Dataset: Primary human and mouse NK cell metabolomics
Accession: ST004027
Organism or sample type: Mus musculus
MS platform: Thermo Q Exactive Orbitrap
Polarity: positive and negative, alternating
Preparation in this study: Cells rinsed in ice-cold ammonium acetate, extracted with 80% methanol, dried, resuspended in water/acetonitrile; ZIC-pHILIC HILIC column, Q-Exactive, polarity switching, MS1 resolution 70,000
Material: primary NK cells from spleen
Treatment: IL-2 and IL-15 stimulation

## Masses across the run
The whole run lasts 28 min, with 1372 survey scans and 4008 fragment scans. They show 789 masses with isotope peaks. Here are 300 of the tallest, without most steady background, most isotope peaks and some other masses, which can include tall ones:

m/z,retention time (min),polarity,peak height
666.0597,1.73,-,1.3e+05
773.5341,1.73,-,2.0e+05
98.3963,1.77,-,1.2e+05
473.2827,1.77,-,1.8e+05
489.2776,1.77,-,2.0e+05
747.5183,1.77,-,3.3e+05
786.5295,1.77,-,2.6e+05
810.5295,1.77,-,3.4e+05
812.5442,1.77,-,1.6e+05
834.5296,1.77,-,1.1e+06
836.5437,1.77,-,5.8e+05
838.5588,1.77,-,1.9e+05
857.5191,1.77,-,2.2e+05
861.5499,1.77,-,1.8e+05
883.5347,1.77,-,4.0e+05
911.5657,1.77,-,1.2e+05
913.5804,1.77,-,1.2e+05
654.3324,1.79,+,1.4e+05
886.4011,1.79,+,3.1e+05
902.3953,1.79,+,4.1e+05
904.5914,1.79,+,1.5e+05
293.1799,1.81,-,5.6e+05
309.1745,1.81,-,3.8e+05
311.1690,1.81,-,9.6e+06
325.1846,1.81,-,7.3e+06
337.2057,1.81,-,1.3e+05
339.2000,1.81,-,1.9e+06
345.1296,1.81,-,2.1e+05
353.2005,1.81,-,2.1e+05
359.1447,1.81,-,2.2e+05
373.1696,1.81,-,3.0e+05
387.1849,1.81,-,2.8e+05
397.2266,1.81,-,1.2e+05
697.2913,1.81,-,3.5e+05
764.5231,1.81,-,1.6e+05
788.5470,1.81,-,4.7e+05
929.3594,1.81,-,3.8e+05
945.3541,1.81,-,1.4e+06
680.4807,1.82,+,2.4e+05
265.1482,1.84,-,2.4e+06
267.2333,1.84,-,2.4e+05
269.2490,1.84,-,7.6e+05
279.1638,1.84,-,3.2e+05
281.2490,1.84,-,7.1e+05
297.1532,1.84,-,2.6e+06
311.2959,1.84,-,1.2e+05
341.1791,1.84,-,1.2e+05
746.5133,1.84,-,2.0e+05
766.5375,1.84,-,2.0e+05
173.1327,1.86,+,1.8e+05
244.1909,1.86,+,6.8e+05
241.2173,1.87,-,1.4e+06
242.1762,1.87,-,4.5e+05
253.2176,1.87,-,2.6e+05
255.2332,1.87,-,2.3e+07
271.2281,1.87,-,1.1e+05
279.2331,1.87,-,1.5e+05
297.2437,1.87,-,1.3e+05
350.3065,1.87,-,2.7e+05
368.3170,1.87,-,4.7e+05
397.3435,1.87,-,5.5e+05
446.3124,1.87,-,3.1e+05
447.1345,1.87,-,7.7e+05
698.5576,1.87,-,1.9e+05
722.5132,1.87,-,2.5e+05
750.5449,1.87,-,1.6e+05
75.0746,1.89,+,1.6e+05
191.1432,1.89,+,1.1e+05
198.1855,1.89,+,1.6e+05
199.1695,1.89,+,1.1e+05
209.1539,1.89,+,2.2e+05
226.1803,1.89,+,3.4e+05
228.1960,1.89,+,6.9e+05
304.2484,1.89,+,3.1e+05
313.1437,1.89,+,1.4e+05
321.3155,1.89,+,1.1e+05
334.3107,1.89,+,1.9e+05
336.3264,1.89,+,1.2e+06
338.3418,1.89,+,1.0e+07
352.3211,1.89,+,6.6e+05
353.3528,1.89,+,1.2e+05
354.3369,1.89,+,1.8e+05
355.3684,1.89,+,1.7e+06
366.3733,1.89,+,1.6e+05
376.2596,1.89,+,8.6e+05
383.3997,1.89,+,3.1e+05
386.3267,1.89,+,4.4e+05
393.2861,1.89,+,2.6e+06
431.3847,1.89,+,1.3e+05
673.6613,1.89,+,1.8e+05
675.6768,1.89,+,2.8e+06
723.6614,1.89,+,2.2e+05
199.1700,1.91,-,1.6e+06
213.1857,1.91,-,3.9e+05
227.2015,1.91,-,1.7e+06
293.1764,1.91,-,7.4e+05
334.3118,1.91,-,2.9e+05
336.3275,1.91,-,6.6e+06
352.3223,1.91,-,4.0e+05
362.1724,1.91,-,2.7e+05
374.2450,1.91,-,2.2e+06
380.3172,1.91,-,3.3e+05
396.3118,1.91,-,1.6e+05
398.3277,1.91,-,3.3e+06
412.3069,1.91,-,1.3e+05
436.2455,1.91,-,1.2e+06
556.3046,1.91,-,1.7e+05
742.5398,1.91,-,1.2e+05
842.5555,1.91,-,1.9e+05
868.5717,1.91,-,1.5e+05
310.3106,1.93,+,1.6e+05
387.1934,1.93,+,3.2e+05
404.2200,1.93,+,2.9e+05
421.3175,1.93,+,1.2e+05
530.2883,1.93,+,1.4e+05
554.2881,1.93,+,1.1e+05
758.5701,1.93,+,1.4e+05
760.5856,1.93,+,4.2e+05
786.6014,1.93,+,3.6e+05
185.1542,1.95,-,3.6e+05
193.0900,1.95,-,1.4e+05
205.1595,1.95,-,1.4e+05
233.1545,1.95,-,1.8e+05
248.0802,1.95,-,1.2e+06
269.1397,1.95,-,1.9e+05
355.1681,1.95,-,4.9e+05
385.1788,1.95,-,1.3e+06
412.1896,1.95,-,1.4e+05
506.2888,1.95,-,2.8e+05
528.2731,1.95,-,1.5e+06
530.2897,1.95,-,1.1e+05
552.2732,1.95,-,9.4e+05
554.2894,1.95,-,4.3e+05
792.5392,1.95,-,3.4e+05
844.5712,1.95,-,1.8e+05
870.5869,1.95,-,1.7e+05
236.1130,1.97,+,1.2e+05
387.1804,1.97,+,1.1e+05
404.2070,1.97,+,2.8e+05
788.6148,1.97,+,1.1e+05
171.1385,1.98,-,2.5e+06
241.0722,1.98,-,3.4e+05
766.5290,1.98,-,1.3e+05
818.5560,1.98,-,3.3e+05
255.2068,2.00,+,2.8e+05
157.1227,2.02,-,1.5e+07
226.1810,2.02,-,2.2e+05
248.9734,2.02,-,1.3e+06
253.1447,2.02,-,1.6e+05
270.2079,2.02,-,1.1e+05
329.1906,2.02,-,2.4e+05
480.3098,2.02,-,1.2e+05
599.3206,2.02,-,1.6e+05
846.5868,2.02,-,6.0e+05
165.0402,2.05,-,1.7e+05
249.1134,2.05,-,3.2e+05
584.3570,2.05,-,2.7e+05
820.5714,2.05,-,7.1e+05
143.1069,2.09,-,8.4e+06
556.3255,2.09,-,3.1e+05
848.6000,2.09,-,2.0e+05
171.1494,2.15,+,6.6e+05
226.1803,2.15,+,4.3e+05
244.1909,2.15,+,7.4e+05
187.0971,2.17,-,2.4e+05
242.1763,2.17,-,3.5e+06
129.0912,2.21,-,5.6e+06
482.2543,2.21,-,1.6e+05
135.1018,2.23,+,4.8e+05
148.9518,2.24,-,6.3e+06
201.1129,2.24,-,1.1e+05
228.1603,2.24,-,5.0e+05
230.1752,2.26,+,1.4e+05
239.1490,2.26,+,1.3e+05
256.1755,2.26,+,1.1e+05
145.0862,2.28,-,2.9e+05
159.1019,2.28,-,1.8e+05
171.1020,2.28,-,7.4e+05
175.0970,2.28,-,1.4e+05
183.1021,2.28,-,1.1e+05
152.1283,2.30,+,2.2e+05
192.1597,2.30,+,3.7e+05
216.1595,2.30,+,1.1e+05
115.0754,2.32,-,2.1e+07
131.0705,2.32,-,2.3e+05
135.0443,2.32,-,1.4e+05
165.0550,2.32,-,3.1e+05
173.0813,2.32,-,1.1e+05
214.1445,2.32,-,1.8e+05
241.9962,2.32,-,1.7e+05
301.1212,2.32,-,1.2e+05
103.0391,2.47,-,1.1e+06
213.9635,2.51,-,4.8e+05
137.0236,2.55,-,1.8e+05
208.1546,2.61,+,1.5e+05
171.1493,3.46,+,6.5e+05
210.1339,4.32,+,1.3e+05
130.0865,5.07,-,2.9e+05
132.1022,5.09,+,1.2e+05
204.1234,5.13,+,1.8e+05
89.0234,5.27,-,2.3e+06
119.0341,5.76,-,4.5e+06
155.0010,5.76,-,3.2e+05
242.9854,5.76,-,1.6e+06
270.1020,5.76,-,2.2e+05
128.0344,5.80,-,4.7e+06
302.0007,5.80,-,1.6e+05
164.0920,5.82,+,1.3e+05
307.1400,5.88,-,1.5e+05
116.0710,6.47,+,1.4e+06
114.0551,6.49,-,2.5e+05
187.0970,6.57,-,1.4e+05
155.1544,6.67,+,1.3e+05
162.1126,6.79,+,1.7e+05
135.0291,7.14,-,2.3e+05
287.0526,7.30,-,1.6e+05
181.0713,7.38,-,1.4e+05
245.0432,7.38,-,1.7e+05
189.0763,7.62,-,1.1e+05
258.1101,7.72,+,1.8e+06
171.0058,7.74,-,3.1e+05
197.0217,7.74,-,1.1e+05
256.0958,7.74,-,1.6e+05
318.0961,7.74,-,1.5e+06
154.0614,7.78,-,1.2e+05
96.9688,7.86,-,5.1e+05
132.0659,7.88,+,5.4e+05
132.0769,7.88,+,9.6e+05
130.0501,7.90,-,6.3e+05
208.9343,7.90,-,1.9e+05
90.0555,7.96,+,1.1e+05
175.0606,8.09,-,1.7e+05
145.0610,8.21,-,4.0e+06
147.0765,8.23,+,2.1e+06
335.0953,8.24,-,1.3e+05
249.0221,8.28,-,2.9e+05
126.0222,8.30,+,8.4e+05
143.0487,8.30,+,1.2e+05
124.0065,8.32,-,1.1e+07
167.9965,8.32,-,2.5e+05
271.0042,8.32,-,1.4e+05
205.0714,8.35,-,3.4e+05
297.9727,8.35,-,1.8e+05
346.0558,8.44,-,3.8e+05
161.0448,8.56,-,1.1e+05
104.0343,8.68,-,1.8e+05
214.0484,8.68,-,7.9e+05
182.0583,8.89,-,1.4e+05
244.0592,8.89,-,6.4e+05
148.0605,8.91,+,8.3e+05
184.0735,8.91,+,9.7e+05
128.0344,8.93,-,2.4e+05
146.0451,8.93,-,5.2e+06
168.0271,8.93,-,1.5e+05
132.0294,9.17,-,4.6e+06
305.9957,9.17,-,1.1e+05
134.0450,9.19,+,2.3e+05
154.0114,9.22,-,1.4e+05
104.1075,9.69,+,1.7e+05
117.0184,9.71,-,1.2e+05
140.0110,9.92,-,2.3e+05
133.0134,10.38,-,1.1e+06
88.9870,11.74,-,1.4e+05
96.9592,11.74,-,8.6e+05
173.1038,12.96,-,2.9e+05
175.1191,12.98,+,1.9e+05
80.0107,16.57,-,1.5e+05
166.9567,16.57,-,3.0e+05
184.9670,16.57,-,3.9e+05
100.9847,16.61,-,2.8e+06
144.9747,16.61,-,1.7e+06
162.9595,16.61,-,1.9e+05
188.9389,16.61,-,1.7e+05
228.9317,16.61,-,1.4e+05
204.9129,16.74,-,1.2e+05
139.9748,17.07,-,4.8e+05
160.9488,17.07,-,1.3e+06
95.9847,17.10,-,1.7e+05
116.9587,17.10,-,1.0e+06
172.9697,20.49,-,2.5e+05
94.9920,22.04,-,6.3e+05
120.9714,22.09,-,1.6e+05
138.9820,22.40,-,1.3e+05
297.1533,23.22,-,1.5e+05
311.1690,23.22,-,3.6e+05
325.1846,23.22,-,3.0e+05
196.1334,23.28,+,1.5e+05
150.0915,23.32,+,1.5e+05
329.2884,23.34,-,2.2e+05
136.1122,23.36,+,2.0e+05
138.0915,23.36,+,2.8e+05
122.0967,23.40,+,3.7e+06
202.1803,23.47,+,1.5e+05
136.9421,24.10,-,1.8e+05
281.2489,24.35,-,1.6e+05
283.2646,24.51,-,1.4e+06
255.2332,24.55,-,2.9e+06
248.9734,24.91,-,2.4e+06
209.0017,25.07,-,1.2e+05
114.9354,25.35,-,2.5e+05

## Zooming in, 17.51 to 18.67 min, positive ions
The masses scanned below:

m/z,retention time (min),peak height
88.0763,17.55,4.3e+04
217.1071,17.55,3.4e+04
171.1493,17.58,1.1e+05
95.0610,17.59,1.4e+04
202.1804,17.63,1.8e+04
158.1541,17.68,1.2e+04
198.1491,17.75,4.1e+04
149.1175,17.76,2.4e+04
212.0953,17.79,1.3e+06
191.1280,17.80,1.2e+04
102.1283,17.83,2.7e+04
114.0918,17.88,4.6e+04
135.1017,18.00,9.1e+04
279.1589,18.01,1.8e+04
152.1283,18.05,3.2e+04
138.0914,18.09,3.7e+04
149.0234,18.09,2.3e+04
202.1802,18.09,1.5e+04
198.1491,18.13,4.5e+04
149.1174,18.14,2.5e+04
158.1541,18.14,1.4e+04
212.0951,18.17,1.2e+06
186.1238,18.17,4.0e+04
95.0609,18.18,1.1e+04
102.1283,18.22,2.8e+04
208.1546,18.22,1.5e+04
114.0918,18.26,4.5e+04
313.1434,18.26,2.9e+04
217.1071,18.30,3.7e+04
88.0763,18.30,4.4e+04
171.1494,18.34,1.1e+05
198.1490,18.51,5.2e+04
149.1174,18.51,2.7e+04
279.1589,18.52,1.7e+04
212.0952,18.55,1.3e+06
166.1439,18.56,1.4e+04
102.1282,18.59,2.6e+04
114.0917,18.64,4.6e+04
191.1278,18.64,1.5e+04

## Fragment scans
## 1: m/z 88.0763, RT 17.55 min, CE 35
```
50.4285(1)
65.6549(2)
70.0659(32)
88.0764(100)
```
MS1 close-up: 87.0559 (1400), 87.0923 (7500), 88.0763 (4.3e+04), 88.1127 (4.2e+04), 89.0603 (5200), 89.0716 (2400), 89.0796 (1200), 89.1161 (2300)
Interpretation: Ion C4H10NO+, likely [M+H]+ of C4H9NO; structure open. This scan alone may not settle the call. The spectrum may be mixed.
Structure candidates for C4H9NO [M+H]+, most likely first: Dimethylacetamide, CC(=O)N(C)C: 0.12 | 1-hydroxy-2,2-dimethylaziridine, CC1(C)CN1O: 0.05 | Isobutyramide, CC(C)C(N)=O: 0.05 | something else: 0.78
Peaks: m/z 70.0659 C4H8N+ (H2O lost) | m/z 88.0764 C4H10NO+ precursor

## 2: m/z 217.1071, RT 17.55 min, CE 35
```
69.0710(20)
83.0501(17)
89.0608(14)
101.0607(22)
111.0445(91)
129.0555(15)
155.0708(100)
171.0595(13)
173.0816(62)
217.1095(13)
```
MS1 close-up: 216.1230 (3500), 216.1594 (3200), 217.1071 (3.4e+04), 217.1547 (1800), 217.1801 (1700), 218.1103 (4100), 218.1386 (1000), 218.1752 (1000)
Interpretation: Tentatively Lactone G (AA-DEG), O=C1CCCCC(=O)OCCOCCO1 or a related isomer (C10H16O5, [M+H]+).
Structure candidates for C10H16O5 [M+H]+, most likely first: Lactone G (AA-DEG), O=C1CCCCC(=O)OCCOCCO1: 0.30 | something else: 0.70
Peaks: m/z 69.0710 C5H9+ (C5H8O5 lost) | m/z 83.0501 C5H7O+ (C5H10O4 lost) | m/z 89.0608 C4H9O2+ (C6H8O3 lost) | m/z 101.0607 C5H9O2+ (C5H8O3 lost) | m/z 111.0445 C6H7O2+ (C4H10O3 lost) | m/z 129.0555 C6H9O3+ (C4H8O2 lost) | m/z 155.0708 C8H11O3+ (C2H6O2 lost) | m/z 173.0816 C8H13O4+ (C2H4O lost) | m/z 217.1095 C10H17O5+ precursor

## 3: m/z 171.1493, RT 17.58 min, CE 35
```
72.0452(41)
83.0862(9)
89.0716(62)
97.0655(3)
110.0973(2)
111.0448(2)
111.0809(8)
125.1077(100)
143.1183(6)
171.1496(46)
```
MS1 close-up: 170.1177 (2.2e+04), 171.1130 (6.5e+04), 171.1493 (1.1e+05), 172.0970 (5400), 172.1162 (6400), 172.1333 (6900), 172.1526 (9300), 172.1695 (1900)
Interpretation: Ion C9H19N2O+, likely [M+H]+ of C9H18N2O; structure open.
Peaks: m/z 72.0452 C3H6NO+ (C6H13N lost) | m/z 83.0862 C6H11+ (C3H8N2O lost) | m/z 89.0716 C3H9N2O+ (C6H10 lost) | m/z 111.0809 C7H11O+ (C2H8N2 lost) | m/z 125.1077 C7H13N2+ (C2H6O lost) | m/z 143.1183 C7H15N2O+ (C2H4 lost) | m/z 171.1496 C9H19N2O+ precursor

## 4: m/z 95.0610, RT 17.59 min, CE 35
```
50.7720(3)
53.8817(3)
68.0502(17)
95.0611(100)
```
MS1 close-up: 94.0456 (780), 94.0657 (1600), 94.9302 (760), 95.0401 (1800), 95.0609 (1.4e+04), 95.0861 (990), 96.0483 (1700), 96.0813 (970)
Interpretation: Ion C5H7N2+, likely [M+H]+ of C5H6N2; structure open. This scan alone may not settle the call.
Structure candidates for C5H6N2 [M+H]+, most likely first: Glutaronitrile, N#CCCCC#N: 0.14 | 2-methylpyrazine, Cc1cnccn1: 0.06 | something else: 0.80
Peaks: m/z 68.0502 C4H6N+ (HCN lost) | m/z 95.0611 C5H7N2+ precursor

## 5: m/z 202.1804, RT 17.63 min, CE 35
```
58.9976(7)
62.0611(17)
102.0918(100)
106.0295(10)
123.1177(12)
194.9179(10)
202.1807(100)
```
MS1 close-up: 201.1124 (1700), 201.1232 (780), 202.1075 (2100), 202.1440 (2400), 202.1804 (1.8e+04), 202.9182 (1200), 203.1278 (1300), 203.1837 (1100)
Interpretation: [M+H]+ of C11H23NO2, probably 4-Hydroxy-1-(2-hydroxyethyl)-2,2,6,6-tetramethylpiperidine, CC1(C)CC(O)CC(C)(C)N1CCO.
Structure candidates for C11H23NO2 [M+H]+, most likely first: 4-Hydroxy-1-(2-hydroxyethyl)-2,2,6,6-tetramethylpiperidine, CC1(C)CC(O)CC(C)(C)N1CCO: 0.76 | 1-(2-hydroxyethyl)-2,2,5,6-tetramethylpiperidin-4-ol, CC1C(O)CC(C)(C)N(CCO)C1C: 0.04 | 1-(2-hydroxyethyl)-2,2,5,5-tetramethylpiperidin-4-ol, CC1(C)CN(CCO)C(C)(C)CC1O: 0.04 | something else: 0.16
Peaks: m/z 62.0611 C2H8NO+ (C9H16O lost) | m/z 102.0918 C5H12NO+ (C6H12O lost) | m/z 123.1177 C9H15+ | m/z 202.1807 C11H24NO2+ precursor

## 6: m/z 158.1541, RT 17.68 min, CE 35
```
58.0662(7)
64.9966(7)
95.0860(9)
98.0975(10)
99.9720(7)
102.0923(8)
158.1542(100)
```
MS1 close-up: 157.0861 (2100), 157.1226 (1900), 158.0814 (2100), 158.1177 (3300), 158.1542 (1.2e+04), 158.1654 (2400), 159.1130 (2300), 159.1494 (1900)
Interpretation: Ion formula probably C9H20NO+.
Structure candidates, most likely first: 1-(1,1-dimethylpiperidin-1-ium-2-yl)ethanol, CC(O)C1CCCC[N+]1(C)C as [M]+: 0.13 | 4-[(dimethylamino)methyl]cyclohexan-1-ol, CN(C)CC1CCC(O)CC1 as [M+H]+: 0.05 | 1-(1,2-dimethylpyrrolidin-2-yl)propan-2-ol, CC(O)CC1(C)CCCN1C as [M+H]+: 0.03 | something else: 0.79
Peaks: m/z 58.0662 C3H8N+ (C6H12O lost) | m/z 95.0860 C7H11+ | m/z 98.0975 C6H12N+ (C3H8O lost) | m/z 102.0923 C5H12NO+ (C4H8 lost) | m/z 158.1542 C9H20NO+ precursor

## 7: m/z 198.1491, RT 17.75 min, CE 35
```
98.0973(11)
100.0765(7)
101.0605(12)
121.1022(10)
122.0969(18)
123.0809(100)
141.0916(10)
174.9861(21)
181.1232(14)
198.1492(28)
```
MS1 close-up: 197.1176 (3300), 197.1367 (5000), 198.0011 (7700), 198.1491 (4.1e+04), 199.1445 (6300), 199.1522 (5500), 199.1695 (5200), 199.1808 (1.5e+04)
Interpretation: Composition C11H20NO2+; not identified further.
Peaks: m/z 98.0973 C6H12N+ (C5H8O2 lost) | m/z 100.0765 C5H10NO+ (C6H10O lost) | m/z 101.0605 C5H9O2+ (C6H11N lost) | m/z 121.1022 C9H13+ (C2H7NO2 lost) | m/z 122.0969 C8H12N+ (C3H8O2 lost) | m/z 123.0809 C8H11O+ (C3H9NO lost) | m/z 141.0916 C8H13O2+ (C3H7N lost) | m/z 181.1232 C11H17O2+ (NH3 lost) | m/z 198.1492 C11H20NO2+ precursor

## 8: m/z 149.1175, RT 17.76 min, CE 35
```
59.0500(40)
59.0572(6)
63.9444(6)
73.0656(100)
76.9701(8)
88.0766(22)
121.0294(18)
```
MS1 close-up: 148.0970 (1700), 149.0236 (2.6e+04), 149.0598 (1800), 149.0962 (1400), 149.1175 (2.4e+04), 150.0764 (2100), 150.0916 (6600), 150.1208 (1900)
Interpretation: Ion formula probably C7H17O3+. The call may need more than this one scan. The spectrum may be mixed.
Structure candidates for C7H16O3 [M+H]+, most likely first: 1-(1-methoxypropan-2-yloxy)propan-2-ol, COCC(C)OCC(C)O: 0.15 | something else: 0.85
Peaks: m/z 59.0500 C3H7O+ (C4H10O2 lost) | m/z 73.0656 C4H9O+ (C3H8O2 lost)

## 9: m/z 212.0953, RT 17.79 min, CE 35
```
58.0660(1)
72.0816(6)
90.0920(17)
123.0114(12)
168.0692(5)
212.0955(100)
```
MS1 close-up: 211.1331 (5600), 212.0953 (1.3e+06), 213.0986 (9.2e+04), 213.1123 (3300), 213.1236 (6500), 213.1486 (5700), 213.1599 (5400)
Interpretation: Composition C7H18NO4S+; not identified further.
Peaks: m/z 72.0816 C4H10N+ (C3H8O4S lost) | m/z 90.0920 C4H12NO+ (C3H6O3S lost) | m/z 123.0114 C3H7O3S+ (C4H11NO lost) | m/z 168.0692 C5H14NO3S+ (C2H4O lost) | m/z 212.0955 C7H18NO4S+ precursor

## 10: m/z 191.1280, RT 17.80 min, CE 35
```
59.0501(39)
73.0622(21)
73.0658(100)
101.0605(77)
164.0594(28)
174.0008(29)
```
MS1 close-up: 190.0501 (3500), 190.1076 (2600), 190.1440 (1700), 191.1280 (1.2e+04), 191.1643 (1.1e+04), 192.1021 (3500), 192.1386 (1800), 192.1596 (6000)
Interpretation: Ion formula probably C9H19O4+.
Structure candidates for C9H18O4 [M+H]+, most likely first: 2-[2-(2-ethoxyethoxy)ethoxymethyl]oxirane, CCOCCOCCOCC1CO1: 0.27 | something else: 0.73
Peaks: m/z 59.0501 C3H7O+ (C6H12O3 lost) | m/z 73.0658 C4H9O+ (C5H10O3 lost) | m/z 101.0605 C5H9O2+ (C4H10O2 lost)

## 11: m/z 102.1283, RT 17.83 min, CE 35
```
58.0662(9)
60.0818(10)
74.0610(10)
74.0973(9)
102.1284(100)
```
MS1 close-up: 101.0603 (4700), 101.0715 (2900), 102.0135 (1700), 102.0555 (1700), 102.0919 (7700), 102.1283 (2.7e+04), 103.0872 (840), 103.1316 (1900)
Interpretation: Composition C6H16N+; not identified further. Likely class: Organonitrogen compounds.
Peaks: m/z 58.0662 C3H8N+ (C3H8 lost) | m/z 60.0818 C3H10N+ (C3H6 lost) | m/z 74.0973 C4H12N+ (C2H4 lost) | m/z 102.1284 C6H16N+ precursor

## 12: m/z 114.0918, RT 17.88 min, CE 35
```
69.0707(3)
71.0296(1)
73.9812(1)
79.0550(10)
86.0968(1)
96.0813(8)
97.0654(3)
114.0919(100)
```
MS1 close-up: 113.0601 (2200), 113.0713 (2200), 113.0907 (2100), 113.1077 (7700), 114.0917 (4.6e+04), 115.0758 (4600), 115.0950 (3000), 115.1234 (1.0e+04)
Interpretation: Composition C6H12NO+; not identified further.
Peaks: m/z 69.0707 C5H9+ (CH3NO lost) | m/z 79.0550 C6H7+ (H2O + NH3 lost) | m/z 86.0968 C5H12N+ (CO lost) | m/z 96.0813 C6H10N+ (H2O lost) | m/z 97.0654 C6H9O+ (NH3 lost) | m/z 114.0919 C6H12NO+ precursor

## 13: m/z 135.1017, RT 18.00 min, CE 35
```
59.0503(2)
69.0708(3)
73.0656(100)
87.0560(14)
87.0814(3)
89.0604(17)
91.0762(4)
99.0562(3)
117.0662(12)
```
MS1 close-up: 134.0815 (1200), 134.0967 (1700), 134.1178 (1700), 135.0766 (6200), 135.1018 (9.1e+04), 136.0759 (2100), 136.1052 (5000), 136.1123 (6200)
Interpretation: Tentatively 2-(2-Ethoxyethoxy)ethanol, CCOCCOCCO or a related isomer (C6H14O3, [M+H]+). Likely class: Organooxygen compounds.
Structure candidates for C6H14O3 [M+H]+, most likely first: 2-(2-Ethoxyethoxy)ethanol, CCOCCOCCO: 0.46 | something else: 0.54
Peaks: m/z 73.0656 C4H9O+ (C2H6O2 lost) | m/z 89.0604 C4H9O2+ (C2H6O lost)

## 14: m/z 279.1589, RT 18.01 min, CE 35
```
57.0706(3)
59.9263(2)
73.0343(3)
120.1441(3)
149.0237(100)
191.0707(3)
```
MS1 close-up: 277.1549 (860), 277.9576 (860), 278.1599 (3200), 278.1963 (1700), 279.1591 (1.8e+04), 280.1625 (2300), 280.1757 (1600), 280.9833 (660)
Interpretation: Ion C16H23O4+, likely [M+H]+ of C16H22O4; structure open.
Peaks: m/z 149.0237 C8H5O3+ (C8H18O lost)

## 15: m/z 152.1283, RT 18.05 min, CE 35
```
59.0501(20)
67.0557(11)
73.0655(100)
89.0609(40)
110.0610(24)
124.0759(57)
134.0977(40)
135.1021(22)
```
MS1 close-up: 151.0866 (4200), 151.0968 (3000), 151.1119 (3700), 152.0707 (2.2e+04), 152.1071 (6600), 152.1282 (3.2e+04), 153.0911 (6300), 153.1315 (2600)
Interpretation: Tentatively 2-(2-Ethoxyethoxy)ethanol, CCOCCOCCO or a related isomer (C6H14O3, [M+NH4]+). Likely class: Organooxygen compounds.
Structure candidates for C6H14O3 [M+NH4]+, most likely first: 2-(2-Ethoxyethoxy)ethanol, CCOCCOCCO: 0.49 | something else: 0.51
Peaks: m/z 59.0501 C3H7O+ | m/z 67.0557 C5H7+ | m/z 73.0655 C4H9O+ | m/z 89.0609 C4H9O2+ | m/z 135.1021 C6H15O3+ (NH3 lost)

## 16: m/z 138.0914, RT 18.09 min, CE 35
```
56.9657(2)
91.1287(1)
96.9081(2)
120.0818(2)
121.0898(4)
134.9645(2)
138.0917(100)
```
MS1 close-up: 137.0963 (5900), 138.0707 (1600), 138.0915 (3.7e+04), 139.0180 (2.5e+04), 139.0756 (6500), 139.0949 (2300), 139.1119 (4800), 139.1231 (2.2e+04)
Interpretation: Ion formula probably C8H12NO+.

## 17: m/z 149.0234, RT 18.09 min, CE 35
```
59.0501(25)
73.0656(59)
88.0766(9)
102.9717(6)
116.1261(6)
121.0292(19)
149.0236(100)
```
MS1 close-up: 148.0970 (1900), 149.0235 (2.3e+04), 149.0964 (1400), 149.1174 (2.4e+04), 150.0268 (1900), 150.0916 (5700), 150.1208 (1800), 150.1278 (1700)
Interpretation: Composition C8H5O3+; not identified further. This scan alone may not settle the call. The spectrum may be mixed.

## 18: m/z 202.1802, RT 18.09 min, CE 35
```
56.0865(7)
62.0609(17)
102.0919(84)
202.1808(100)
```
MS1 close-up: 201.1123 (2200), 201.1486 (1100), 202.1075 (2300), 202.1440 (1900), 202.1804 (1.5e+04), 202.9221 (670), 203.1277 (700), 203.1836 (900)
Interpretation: [M+H]+ of C11H23NO2; probably 4-Hydroxy-1-(2-hydroxyethyl)-2,2,6,6-tetramethylpiperidine, CC1(C)CC(O)CC(C)(C)N1CCO or a near isomer.
Structure candidates for C11H23NO2 [M+H]+, most likely first: 4-Hydroxy-1-(2-hydroxyethyl)-2,2,6,6-tetramethylpiperidine, CC1(C)CC(O)CC(C)(C)N1CCO: 0.28 | something else: 0.72
Peaks: m/z 62.0609 C2H8NO+ (C9H16O lost) | m/z 102.0919 C5H12NO+ (C6H12O lost) | m/z 202.1808 C11H24NO2+ precursor

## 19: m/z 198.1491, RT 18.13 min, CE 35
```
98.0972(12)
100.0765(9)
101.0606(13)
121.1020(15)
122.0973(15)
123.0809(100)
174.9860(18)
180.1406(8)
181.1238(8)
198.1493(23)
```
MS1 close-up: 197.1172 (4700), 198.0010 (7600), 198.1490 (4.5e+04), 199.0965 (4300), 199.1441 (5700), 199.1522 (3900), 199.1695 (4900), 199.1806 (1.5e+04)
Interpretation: Composition C11H20NO2+; not identified further.
Peaks: m/z 98.0972 C6H12N+ (C5H8O2 lost) | m/z 100.0765 C5H10NO+ (C6H10O lost) | m/z 101.0606 C5H9O2+ (C6H11N lost) | m/z 121.1020 C9H13+ (C2H7NO2 lost) | m/z 122.0973 C8H12N+ (C3H8O2 lost) | m/z 123.0809 C8H11O+ (C3H9NO lost) | m/z 180.1406 C11H18NO+ (H2O lost) | m/z 181.1238 C11H17O2+ (NH3 lost) | m/z 198.1493 C11H20NO2+ precursor

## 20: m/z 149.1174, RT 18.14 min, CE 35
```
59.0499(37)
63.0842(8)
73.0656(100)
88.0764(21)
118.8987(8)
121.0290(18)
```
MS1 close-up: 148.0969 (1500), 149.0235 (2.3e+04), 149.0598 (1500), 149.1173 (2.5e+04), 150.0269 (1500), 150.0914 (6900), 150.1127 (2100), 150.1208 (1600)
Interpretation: Ion C7H17O3+, likely [M+H]+ of C7H16O3; structure open. Likely class: Organooxygen compounds.
Structure candidates for C7H16O3 [M+H]+, most likely first: 1-(1-methoxypropan-2-yloxy)propan-2-ol, COCC(C)OCC(C)O: 0.10 | 2-(2-methoxypropoxy)propan-1-ol, COC(C)COC(C)CO: 0.03 | something else: 0.87
Peaks: m/z 59.0499 C3H7O+ (C4H10O2 lost) | m/z 73.0656 C4H9O+ (C3H8O2 lost)

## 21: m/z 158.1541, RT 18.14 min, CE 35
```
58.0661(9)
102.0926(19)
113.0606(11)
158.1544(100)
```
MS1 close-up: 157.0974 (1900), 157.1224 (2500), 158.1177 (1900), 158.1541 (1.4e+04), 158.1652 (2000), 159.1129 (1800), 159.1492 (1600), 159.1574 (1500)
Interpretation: Composition C9H20NO+; not identified further.
Peaks: m/z 58.0661 C3H8N+ (C6H12O lost) | m/z 102.0926 C5H12NO+ (C4H8 lost) | m/z 158.1544 C9H20NO+ precursor

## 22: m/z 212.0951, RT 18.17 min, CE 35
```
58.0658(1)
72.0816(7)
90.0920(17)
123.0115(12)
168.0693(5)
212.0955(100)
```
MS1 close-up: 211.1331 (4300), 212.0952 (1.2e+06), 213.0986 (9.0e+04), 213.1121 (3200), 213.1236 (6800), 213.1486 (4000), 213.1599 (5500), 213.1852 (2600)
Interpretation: Composition C7H18NO4S+; not identified further.
Peaks: m/z 58.0658 C3H8N+ (C4H10O4S lost) | m/z 72.0816 C4H10N+ (C3H8O4S lost) | m/z 90.0920 C4H12NO+ (C3H6O3S lost) | m/z 123.0115 C3H7O3S+ (C4H11NO lost) | m/z 168.0693 C5H14NO3S+ (C2H4O lost) | m/z 212.0955 C7H18NO4S+ precursor

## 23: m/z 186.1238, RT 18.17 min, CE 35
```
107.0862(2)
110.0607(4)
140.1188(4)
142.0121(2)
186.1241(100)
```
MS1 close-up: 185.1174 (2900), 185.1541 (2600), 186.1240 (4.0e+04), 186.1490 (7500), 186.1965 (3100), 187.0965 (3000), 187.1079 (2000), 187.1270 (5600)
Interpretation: Ion formula probably C8H16N3O2+.
Peaks: m/z 110.0607 C6H8NO+ (C2H8N2O lost) | m/z 140.1188 C7H14N3+ (CH2O2 lost) | m/z 186.1241 C8H16N3O2+ precursor

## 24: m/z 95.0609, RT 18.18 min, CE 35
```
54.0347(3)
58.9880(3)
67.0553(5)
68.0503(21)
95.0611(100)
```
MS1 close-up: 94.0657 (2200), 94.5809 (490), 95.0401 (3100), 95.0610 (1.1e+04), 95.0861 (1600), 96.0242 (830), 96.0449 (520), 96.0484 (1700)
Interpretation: Ion C5H7N2+, likely [M+H]+ of C5H6N2; structure open.
Structure candidates for C5H6N2 [M+H]+, most likely first: 2-methylpyrazine, Cc1cnccn1: 0.09 | 1-Vinylimidazole, C=Cn1ccnc1: 0.07 | something else: 0.84
Peaks: m/z 54.0347 C3H4N+ (C2H3N lost) | m/z 68.0503 C4H6N+ (HCN lost) | m/z 95.0611 C5H7N2+ precursor

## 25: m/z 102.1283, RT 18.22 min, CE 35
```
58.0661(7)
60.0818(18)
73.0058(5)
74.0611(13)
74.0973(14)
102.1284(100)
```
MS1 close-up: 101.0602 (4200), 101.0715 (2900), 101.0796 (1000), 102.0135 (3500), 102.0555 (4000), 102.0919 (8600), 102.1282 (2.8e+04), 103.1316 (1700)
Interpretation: Composition C6H16N+; not identified further.
Peaks: m/z 58.0661 C3H8N+ (C3H8 lost) | m/z 60.0818 C3H10N+ (C3H6 lost) | m/z 74.0973 C4H12N+ (C2H4 lost) | m/z 102.1284 C6H16N+ precursor

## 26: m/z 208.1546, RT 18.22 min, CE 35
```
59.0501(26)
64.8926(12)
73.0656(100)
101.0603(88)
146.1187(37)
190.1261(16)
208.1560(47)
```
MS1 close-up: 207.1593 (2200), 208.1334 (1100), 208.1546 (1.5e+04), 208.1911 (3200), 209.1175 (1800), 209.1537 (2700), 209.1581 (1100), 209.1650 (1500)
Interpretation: Ion formula probably C9H22NO4+.
Peaks: m/z 59.0501 C3H7O+ (C6H15NO3 lost) | m/z 73.0656 C4H9O+ (C5H13NO3 lost) | m/z 101.0603 C5H9O2+ | m/z 208.1560 C9H22NO4+ precursor

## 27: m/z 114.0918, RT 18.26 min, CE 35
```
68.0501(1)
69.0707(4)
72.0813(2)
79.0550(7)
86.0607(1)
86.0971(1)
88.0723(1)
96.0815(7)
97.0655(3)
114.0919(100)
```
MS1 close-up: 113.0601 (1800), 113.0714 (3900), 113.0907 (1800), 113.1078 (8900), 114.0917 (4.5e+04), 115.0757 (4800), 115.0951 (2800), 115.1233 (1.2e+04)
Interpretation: Ion C6H12NO+, likely [M+H]+ of C6H11NO; structure open.
Structure candidates for C6H11NO [M+H]+, most likely first: Caprolactam, OC1=NCCCCC1: 0.36 | something else: 0.64
Peaks: m/z 68.0501 C4H6N+ (C2H6O lost) | m/z 69.0707 C5H9+ (CH3NO lost) | m/z 72.0813 C4H10N+ (C2H2O lost) | m/z 79.0550 C6H7+ (H2O + NH3 lost) | m/z 86.0607 C4H8NO+ (C2H4 lost) | m/z 86.0971 C5H12N+ (CO lost) | m/z 96.0815 C6H10N+ (H2O lost) | m/z 97.0655 C6H9O+ (NH3 lost) | m/z 114.0919 C6H12NO+ precursor

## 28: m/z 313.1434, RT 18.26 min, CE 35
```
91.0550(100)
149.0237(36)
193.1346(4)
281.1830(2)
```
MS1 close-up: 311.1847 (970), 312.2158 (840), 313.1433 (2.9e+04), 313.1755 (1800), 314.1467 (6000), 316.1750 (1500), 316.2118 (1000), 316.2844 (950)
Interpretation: [M+H]+ of C19H20O4; probably Benzyl butyl phthalate, CCCCOC(=O)c1ccccc1C(=O)OCc1ccccc1 or a near isomer.
Peaks: m/z 91.0550 C7H7+ | m/z 149.0237 C8H5O3+ (C11H16O lost)

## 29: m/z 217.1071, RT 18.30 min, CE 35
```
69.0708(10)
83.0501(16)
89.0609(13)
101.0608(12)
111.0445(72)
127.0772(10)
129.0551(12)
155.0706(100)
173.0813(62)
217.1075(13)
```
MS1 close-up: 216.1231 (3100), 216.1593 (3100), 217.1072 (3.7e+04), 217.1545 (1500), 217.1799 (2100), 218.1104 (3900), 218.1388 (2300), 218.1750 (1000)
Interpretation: Tentatively Lactone G (AA-DEG), O=C1CCCCC(=O)OCCOCCO1 or a related isomer (C10H16O5, [M+H]+).
Structure candidates, most likely first: Lactone G (AA-DEG), O=C1CCCCC(=O)OCCOCCO1 as [M+H]+: 0.33 | bis(2-hydroxyethyl) hexanedioate, O=C(CCCCC(=O)OCCO)OCCO as [M+H-H2O]+: 0.07 | 6-[2-(2-hydroxyethoxy)ethoxy]-6-oxohexanoic acid, O=C(O)CCCCC(=O)OCCOCCO as [M+H-H2O]+: 0.06 | something else: 0.54
Peaks: m/z 69.0708 C5H9+ (C5H8O5 lost) | m/z 83.0501 C5H7O+ (C5H10O4 lost) | m/z 89.0609 C4H9O2+ (C6H8O3 lost) | m/z 101.0608 C5H9O2+ (C5H8O3 lost) | m/z 111.0445 C6H7O2+ (C4H10O3 lost) | m/z 127.0772 C7H11O2+ (C3H6O3 lost) | m/z 129.0551 C6H9O3+ (C4H8O2 lost) | m/z 155.0706 C8H11O3+ (C2H6O2 lost) | m/z 173.0813 C8H13O4+ (C2H4O lost) | m/z 217.1075 C10H17O5+ precursor

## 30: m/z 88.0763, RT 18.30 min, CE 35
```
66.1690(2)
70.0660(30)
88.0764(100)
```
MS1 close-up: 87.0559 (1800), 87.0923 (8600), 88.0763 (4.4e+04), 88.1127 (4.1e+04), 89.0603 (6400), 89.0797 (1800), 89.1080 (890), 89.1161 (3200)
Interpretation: Ion C4H10NO+, likely [M+H]+ of C4H9NO; structure open. This scan alone may not settle the call. The spectrum may be mixed.
Structure candidates for C4H9NO [M+H]+, most likely first: Dimethylacetamide, CC(=O)N(C)C: 0.12 | 1-hydroxy-2,2-dimethylaziridine, CC1(C)CN1O: 0.05 | Isobutyramide, CC(C)C(N)=O: 0.05 | something else: 0.78
Peaks: m/z 70.0660 C4H8N+ (H2O lost) | m/z 88.0764 C4H10NO+ precursor

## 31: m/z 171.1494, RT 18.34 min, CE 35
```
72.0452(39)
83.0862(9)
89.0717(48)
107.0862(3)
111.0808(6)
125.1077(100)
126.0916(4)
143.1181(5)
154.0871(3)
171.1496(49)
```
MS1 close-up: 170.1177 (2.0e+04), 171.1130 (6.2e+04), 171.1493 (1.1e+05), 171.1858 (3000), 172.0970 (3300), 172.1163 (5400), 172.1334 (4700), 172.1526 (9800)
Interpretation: Ion C9H19N2O+, likely [M+H]+ of C9H18N2O; structure open.
Peaks: m/z 72.0452 C3H6NO+ (C6H13N lost) | m/z 83.0862 C6H11+ (C3H8N2O lost) | m/z 89.0717 C3H9N2O+ (C6H10 lost) | m/z 111.0808 C7H11O+ (C2H8N2 lost) | m/z 125.1077 C7H13N2+ (C2H6O lost) | m/z 143.1181 C7H15N2O+ (C2H4 lost) | m/z 171.1496 C9H19N2O+ precursor

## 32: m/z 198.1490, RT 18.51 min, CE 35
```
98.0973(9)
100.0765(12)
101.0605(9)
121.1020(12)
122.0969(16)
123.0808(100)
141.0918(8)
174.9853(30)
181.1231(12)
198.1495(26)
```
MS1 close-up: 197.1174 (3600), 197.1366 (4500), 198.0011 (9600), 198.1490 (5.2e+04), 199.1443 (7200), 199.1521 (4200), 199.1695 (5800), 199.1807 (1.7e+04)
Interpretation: Composition C11H20NO2+; not identified further.
Peaks: m/z 98.0973 C6H12N+ (C5H8O2 lost) | m/z 100.0765 C5H10NO+ (C6H10O lost) | m/z 101.0605 C5H9O2+ (C6H11N lost) | m/z 121.1020 C9H13+ (C2H7NO2 lost) | m/z 122.0969 C8H12N+ (C3H8O2 lost) | m/z 123.0808 C8H11O+ (C3H9NO lost) | m/z 141.0918 C8H13O2+ (C3H7N lost) | m/z 181.1231 C11H17O2+ (NH3 lost) | m/z 198.1495 C11H20NO2+ precursor

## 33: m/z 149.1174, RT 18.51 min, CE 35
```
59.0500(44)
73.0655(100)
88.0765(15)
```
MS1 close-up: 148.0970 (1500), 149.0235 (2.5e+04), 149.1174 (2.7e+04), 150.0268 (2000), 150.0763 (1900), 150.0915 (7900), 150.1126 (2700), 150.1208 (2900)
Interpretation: Composition C7H17O3+; not identified further. Likely class: Organooxygen compounds.
Peaks: m/z 59.0500 C3H7O+ (C4H10O2 lost) | m/z 73.0655 C4H9O+ (C3H8O2 lost)

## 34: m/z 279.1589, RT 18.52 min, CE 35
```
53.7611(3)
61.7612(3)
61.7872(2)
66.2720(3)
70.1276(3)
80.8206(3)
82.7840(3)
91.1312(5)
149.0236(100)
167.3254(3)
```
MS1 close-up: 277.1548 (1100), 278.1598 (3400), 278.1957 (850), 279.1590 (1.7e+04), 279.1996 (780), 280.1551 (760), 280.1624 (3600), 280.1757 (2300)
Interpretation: Ion C16H23O4+, likely [M+H]+ of C16H22O4; structure open.
Peaks: m/z 149.0236 C8H5O3+ (C8H18O lost)

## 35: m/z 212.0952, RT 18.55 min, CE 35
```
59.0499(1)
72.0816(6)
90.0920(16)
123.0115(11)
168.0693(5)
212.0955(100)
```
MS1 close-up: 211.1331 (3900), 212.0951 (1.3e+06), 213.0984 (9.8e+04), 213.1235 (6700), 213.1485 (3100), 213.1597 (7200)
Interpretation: Composition C7H18NO4S+; not identified further.
Peaks: m/z 72.0816 C4H10N+ (C3H8O4S lost) | m/z 90.0920 C4H12NO+ (C3H6O3S lost) | m/z 123.0115 C3H7O3S+ (C4H11NO lost) | m/z 168.0693 C5H14NO3S+ (C2H4O lost) | m/z 212.0955 C7H18NO4S+ precursor

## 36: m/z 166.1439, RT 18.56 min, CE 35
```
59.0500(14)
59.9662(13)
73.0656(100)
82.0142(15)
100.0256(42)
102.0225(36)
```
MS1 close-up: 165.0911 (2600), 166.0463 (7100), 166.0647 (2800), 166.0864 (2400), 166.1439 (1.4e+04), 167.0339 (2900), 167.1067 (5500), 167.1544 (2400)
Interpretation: Ion C7H20NO3+, likely [M+NH4]+ of C7H16O3; structure open. The spectrum may be mixed.
Structure candidates for C7H16O3 [M+NH4]+, most likely first: 1-(1-methoxypropan-2-yloxy)propan-2-ol, COCC(C)OCC(C)O: 0.19 | something else: 0.81
Peaks: m/z 59.0500 C3H7O+ | m/z 73.0656 C4H9O+

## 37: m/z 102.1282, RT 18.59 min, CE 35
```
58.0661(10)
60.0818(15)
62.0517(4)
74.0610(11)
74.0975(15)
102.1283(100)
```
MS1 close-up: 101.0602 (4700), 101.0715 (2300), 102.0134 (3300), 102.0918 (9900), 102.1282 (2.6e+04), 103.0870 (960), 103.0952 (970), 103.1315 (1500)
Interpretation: Composition C6H16N+; not identified further.
Peaks: m/z 58.0661 C3H8N+ (C3H8 lost) | m/z 60.0818 C3H10N+ (C3H6 lost) | m/z 74.0975 C4H12N+ (C2H4 lost) | m/z 102.1283 C6H16N+ precursor

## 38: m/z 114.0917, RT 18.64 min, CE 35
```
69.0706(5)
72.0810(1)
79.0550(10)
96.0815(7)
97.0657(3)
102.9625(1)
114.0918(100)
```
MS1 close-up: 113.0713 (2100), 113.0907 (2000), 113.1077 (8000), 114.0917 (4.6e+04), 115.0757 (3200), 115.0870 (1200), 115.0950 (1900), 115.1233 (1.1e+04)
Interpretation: Composition C6H12NO+; not identified further.
Peaks: m/z 69.0706 C5H9+ (CH3NO lost) | m/z 72.0810 C4H10N+ (C2H2O lost) | m/z 79.0550 C6H7+ (H2O + NH3 lost) | m/z 96.0815 C6H10N+ (H2O lost) | m/z 97.0657 C6H9O+ (NH3 lost) | m/z 114.0918 C6H12NO+ precursor

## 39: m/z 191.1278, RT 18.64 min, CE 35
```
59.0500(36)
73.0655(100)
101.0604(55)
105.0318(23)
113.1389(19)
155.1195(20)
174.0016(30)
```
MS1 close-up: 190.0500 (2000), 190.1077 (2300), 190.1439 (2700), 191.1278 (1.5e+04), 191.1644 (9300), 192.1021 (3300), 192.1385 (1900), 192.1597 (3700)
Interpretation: Ion C9H19O4+, likely [M+H]+ of C9H18O4; structure open.
Peaks: m/z 59.0500 C3H7O+ (C6H12O3 lost) | m/z 73.0655 C4H9O+ (C5H10O3 lost) | m/z 101.0604 C5H9O2+ (C4H10O2 lost)

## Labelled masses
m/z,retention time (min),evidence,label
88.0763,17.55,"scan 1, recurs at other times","probably C4H9NO [M+H]+ (the spectrum may be mixed) (perhaps background, or a peak's tail)"
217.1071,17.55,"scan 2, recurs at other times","tentatively Lactone G (AA-DEG) or an isomer, C10H16O5 [M+H]+, usually a lab contaminant (perhaps background, or a peak's tail)"
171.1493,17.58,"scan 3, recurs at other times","probably C9H18N2O [M+H]+ (perhaps background, or a peak's tail)"
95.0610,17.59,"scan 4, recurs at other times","probably C5H6N2 [M+H]+ (perhaps background, or a peak's tail)"
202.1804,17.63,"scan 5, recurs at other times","likely 4-Hydroxy-1-(2-hydroxyethyl)-2,2,6,6-tetramethylpiperidine, C11H23NO2 [M+H]+, usually a lab contaminant (perhaps background, or a peak's tail)"
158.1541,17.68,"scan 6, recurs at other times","tentatively C9H20NO+ (perhaps background, or a peak's tail)"
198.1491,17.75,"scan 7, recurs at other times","C11H20NO2+ (perhaps background, or a peak's tail)"
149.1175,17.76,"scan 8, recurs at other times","tentatively C7H17O3+ (the spectrum may be mixed) (perhaps background, or a peak's tail)"
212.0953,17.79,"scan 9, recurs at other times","C7H18NO4S+ (perhaps background, or a peak's tail)"
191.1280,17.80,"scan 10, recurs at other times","tentatively C9H19O4+ (perhaps background, or a peak's tail)"
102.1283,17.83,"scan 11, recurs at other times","C6H16N+ (perhaps background, or a peak's tail)"
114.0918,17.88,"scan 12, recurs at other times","C6H12NO+ (perhaps background, or a peak's tail)"
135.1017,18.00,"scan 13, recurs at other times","tentatively 2-(2-Ethoxyethoxy)ethanol or an isomer, C6H14O3 [M+H]+, usually a lab contaminant (perhaps background, or a peak's tail)"
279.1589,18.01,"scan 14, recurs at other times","probably C16H22O4 [M+H]+ (perhaps background, or a peak's tail)"
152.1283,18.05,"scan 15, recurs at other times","tentatively 2-(2-Ethoxyethoxy)ethanol or an isomer, C6H14O3 [M+NH4]+, usually a lab contaminant (perhaps background, or a peak's tail)"
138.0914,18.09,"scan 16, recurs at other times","tentatively C8H12NO+ (perhaps background, or a peak's tail)"
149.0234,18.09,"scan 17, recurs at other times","probably C8H5O3+ (the spectrum may be mixed) (perhaps background, or a peak's tail)"
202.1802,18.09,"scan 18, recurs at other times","likely 4-Hydroxy-1-(2-hydroxyethyl)-2,2,6,6-tetramethylpiperidine or an isomer, C11H23NO2 [M+H]+, usually a lab contaminant (perhaps background, or a peak's tail)"
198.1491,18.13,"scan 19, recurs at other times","C11H20NO2+ (perhaps background, or a peak's tail)"
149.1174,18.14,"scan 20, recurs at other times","probably C7H16O3 [M+H]+ (perhaps background, or a peak's tail)"
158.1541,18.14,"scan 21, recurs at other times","C9H20NO+ (perhaps background, or a peak's tail)"
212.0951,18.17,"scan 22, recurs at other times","C7H18NO4S+ (perhaps background, or a peak's tail)"
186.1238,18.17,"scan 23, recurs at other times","tentatively C8H16N3O2+ (perhaps background, or a peak's tail)"
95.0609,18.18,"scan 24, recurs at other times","probably C5H6N2 [M+H]+ (perhaps background, or a peak's tail)"
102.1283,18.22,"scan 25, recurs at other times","C6H16N+ (perhaps background, or a peak's tail)"
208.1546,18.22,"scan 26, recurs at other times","tentatively C9H22NO4+ (perhaps background, or a peak's tail)"
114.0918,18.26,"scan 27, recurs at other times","probably C6H11NO [M+H]+ (perhaps background, or a peak's tail)"
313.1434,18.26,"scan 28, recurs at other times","likely Benzyl butyl phthalate or an isomer, C19H20O4 [M+H]+, usually a lab contaminant (perhaps background, or a peak's tail)"
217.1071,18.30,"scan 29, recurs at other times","tentatively Lactone G (AA-DEG) or an isomer, C10H16O5 [M+H]+, usually a lab contaminant (perhaps background, or a peak's tail)"
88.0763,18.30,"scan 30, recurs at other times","probably C4H9NO [M+H]+ (the spectrum may be mixed) (perhaps background, or a peak's tail)"
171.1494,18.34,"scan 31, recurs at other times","probably C9H18N2O [M+H]+ (perhaps background, or a peak's tail)"
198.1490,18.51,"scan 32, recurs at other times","C11H20NO2+ (perhaps background, or a peak's tail)"
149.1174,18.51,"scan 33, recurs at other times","C7H17O3+ (perhaps background, or a peak's tail)"
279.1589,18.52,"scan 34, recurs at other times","probably C16H22O4 [M+H]+ (perhaps background, or a peak's tail)"
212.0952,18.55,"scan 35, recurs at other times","C7H18NO4S+ (perhaps background, or a peak's tail)"
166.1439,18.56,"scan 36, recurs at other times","probably C7H16O3 [M+NH4]+ (the spectrum may be mixed) (perhaps background, or a peak's tail)"
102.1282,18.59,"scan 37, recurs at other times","C6H16N+ (perhaps background, or a peak's tail)"
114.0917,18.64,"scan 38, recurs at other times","C6H12NO+ (perhaps background, or a peak's tail)"
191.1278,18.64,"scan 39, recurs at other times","probably C9H18O4 [M+H]+ (perhaps background, or a peak's tail)"